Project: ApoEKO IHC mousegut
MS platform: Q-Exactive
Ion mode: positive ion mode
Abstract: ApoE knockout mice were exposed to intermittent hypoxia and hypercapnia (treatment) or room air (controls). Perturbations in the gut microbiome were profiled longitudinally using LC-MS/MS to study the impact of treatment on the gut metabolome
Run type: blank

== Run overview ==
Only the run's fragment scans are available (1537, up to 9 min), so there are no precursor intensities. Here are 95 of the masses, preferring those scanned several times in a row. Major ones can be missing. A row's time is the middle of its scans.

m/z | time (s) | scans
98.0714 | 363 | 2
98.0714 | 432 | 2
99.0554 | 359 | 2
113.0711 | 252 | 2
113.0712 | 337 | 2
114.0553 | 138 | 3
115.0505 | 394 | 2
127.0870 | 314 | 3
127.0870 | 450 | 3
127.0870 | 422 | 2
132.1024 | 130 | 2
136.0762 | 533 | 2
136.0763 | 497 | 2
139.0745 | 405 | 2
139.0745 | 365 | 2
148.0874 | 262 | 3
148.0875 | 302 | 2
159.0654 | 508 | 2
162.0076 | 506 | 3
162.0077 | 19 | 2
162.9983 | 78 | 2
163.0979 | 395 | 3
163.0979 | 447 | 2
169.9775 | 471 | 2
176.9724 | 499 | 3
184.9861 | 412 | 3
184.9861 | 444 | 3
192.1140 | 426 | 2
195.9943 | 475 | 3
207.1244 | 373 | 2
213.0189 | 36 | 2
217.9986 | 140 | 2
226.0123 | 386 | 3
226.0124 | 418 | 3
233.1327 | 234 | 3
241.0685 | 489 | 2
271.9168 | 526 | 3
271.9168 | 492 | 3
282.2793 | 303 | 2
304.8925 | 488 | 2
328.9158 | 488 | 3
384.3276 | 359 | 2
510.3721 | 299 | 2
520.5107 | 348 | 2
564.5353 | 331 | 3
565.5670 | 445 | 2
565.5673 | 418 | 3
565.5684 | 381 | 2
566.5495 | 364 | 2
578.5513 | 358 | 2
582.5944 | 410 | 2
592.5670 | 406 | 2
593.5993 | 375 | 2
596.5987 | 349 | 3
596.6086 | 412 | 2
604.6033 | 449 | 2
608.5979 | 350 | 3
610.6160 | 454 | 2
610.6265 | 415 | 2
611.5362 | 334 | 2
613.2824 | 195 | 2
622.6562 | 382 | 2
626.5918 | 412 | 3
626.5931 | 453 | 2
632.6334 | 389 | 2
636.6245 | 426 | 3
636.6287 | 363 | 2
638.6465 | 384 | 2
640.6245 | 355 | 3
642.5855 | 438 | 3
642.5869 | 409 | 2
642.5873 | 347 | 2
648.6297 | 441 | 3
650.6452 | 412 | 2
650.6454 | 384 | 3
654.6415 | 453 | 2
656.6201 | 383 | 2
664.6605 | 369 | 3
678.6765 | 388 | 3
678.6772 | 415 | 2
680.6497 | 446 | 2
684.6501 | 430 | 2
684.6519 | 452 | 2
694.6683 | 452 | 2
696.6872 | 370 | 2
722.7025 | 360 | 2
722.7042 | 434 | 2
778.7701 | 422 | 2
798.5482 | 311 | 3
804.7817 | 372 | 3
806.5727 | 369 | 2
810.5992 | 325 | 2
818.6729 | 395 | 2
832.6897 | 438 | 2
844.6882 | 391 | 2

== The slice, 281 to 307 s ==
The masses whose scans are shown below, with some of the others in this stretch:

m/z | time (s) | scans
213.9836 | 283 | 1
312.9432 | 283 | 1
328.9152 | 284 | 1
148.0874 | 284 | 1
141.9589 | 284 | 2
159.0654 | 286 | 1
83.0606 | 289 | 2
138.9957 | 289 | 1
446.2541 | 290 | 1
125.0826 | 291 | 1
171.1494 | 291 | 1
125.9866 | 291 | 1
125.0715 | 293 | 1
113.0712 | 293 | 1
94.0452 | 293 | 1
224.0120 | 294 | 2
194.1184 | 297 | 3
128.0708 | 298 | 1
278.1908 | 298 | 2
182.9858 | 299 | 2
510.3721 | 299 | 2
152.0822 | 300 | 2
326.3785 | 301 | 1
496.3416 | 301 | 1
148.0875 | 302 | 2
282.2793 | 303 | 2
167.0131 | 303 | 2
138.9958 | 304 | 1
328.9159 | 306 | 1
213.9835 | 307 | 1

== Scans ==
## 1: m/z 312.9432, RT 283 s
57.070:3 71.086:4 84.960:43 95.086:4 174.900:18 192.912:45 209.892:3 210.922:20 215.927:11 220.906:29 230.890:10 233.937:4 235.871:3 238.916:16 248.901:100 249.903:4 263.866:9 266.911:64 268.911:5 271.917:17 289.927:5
Likely inorganic or metal-containing ion. Confidence 0.80.

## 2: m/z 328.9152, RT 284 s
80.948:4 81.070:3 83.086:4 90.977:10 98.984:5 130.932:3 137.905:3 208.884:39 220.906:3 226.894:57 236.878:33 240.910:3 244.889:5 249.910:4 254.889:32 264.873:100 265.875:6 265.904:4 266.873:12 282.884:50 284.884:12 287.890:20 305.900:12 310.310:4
Likely inorganic or metal-containing ion. Confidence 0.80.

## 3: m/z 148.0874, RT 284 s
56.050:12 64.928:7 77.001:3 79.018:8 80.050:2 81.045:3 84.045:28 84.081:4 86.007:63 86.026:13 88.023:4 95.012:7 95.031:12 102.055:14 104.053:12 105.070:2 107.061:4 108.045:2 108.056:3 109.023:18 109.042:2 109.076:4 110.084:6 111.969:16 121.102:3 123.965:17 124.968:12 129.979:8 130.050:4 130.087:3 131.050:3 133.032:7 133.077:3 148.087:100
Ion formula probably C8H10N3+. The call may need more than this one scan. Much of the strong signal is not assigned to this ion.

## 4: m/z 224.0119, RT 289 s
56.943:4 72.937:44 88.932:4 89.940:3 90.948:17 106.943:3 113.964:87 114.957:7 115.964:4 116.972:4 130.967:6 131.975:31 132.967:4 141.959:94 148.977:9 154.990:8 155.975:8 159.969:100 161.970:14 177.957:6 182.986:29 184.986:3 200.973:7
Likely inorganic or metal-containing ion. Confidence 0.80.

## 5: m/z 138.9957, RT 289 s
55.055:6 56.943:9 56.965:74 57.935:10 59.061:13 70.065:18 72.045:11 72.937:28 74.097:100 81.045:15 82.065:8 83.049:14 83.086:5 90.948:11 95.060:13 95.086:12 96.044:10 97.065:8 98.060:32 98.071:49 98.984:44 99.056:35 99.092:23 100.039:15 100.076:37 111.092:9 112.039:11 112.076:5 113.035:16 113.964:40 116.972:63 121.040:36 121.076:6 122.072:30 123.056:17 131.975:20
No formula scored well. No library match.

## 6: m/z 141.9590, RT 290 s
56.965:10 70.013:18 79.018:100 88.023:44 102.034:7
No formula scored well. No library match.

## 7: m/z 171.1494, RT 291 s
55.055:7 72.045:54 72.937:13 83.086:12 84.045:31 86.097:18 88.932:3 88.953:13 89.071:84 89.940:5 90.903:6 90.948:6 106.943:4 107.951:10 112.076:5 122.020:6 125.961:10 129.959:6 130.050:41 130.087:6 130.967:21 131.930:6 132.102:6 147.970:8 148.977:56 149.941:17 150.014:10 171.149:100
Fragments: 89.071 C3H9N2O+, 86.097 C5H12N+, 84.045 C4H6NO+, 83.086 C6H11+, 72.045 C3H6NO+, 55.055 C4H7+. Ion formula probably C9H19N2O+. Confidence 0.66.
Ranked candidates for C9H18N2O [M+H]+:
- 0.38 3-Cyclohexyl-1,1-dimethylurea, CN(C)C(=O)NC1CCCCC1
- 0.62 something else

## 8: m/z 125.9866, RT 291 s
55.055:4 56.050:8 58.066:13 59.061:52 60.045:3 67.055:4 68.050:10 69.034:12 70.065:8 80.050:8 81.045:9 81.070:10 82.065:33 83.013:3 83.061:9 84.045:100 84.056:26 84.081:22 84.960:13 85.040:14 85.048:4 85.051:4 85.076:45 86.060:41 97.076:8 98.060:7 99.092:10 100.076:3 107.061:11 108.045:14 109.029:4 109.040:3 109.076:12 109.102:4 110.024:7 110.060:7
No formula scored well. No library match.

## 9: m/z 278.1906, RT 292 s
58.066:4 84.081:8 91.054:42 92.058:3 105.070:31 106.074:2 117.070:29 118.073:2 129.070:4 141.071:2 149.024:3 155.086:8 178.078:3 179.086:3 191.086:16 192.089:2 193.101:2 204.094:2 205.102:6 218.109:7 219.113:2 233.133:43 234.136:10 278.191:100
Fragments: 233.133 C18H17+, 117.070 C9H9+, 105.070 C8H9+, 91.054 C7H7+. Ion formula C20H24N+; adduct and structure open. Confidence 1.00.

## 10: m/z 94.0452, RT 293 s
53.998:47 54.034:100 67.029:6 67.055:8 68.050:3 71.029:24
No formula scored well. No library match.

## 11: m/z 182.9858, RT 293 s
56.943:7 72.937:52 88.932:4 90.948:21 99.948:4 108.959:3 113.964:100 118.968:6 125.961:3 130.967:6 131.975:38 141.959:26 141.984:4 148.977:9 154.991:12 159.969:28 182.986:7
Likely inorganic or metal-containing ion. Confidence 0.80.

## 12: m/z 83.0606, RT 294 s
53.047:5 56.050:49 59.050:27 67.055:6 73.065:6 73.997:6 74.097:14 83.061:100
Precursor loses HCN to 56.050. Likely formula C4H6N2 ([M+H]+, ion C4H7N2+).

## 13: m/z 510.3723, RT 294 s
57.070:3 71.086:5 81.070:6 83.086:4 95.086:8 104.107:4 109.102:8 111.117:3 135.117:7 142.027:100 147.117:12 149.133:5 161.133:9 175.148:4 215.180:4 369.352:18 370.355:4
Peaks explained: 369.352 C27H45+, 142.027 C2H9NO4P+. C29H52NO4P, [M+H]+, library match (level 2). SMILES CC(C)CCCC(C)C1CCC2C3CC=C4CC(OP(=O)(O)OCCN)CCC4(C)C3CCC12C

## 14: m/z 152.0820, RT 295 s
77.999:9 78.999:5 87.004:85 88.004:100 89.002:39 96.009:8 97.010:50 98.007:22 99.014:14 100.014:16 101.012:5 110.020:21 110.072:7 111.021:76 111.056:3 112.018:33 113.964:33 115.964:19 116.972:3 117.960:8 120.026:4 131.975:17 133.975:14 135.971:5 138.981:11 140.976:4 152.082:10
Ion formula probably C7H10N3O+. The call may need more than this one scan. Much of the strong signal is not assigned to this ion.

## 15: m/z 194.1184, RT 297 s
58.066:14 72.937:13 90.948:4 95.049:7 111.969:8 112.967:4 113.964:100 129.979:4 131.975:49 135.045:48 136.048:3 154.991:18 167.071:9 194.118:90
Precursor loses C3H9N to 135.045. Peaks explained: 135.045 C8H7O2+, 95.049 C6H7O+, 58.066 C3H8N+. Ion formula probably C11H16NO2+. Much of the strong signal is not assigned to this ion.

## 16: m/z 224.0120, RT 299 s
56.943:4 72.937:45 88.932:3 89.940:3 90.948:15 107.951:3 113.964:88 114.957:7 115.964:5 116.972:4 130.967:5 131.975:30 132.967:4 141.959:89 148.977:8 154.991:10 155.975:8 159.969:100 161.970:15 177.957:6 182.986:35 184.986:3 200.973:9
Likely inorganic or metal-containing ion. Confidence 0.80.

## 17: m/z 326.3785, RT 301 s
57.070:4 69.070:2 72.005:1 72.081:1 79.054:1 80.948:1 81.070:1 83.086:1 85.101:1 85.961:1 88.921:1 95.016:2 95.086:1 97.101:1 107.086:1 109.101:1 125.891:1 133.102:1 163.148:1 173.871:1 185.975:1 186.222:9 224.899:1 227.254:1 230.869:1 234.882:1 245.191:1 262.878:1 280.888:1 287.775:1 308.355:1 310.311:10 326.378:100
Fragment formulas: 186.222 C12H28N+, 69.070 C5H9+, 57.070 C4H9+. Ion formula probably C22H48N+. Confidence 0.84. Likely class: Organonitrogen compounds.

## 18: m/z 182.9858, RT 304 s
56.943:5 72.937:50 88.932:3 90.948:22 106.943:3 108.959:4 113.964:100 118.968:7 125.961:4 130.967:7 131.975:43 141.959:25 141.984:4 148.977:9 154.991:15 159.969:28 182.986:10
Likely inorganic or metal-containing ion. Confidence 0.80.

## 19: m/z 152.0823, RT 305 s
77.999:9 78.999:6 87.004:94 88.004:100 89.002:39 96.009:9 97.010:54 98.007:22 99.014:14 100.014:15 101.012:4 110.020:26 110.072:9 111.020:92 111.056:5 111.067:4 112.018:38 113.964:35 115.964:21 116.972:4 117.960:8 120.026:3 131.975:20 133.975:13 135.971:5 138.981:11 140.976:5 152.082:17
Ion formula probably C7H10N3O+. The call may need more than this one scan. Much of the strong signal is not assigned to this ion.

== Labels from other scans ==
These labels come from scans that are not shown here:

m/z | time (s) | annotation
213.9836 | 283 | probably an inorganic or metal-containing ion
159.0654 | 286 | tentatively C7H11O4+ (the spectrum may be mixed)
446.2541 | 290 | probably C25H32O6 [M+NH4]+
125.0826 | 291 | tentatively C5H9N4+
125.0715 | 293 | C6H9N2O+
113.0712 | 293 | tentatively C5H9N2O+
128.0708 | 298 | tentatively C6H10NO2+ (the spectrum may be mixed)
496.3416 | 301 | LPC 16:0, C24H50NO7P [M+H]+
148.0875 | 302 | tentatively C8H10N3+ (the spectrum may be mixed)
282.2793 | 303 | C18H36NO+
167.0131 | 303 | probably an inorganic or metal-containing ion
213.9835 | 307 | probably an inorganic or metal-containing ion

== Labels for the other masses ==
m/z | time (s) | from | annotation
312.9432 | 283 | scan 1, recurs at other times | probably an inorganic or metal-containing ion (perhaps background, or a peak's tail)
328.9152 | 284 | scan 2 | probably an inorganic or metal-containing ion
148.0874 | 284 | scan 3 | tentatively C8H10N3+ (the spectrum may be mixed)
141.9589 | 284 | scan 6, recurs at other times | unassigned (perhaps background, or a peak's tail)
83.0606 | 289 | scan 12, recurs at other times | probably C4H6N2 [M+H]+ (perhaps background, or a peak's tail)
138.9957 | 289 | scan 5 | unassigned
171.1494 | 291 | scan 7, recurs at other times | tentatively C9H19N2O+ (perhaps background, or a peak's tail)
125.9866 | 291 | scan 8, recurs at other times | unassigned (perhaps background, or a peak's tail)
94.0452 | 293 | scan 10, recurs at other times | unassigned (perhaps background, or a peak's tail)
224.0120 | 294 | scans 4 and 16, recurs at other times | probably an inorganic or metal-containing ion (perhaps background, or a peak's tail)
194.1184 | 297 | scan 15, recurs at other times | tentatively C11H16NO2+ (the spectrum may be mixed) (perhaps background, or a peak's tail)
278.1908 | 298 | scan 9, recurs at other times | C20H24N+ (perhaps background, or a peak's tail)
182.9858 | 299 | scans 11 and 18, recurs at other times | probably an inorganic or metal-containing ion (perhaps background, or a peak's tail)
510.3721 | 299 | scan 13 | putatively CC(C)CCCC(C)C1CCC2C3CC=C4CC(OP(=O)(O)OCCN)CCC4(C)C3CCC12C, C29H52NO4P [M+H]+
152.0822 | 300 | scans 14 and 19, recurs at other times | tentatively C7H10N3O+ (the spectrum may be mixed) (perhaps background, or a peak's tail)
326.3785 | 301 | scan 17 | tentatively C22H48N+
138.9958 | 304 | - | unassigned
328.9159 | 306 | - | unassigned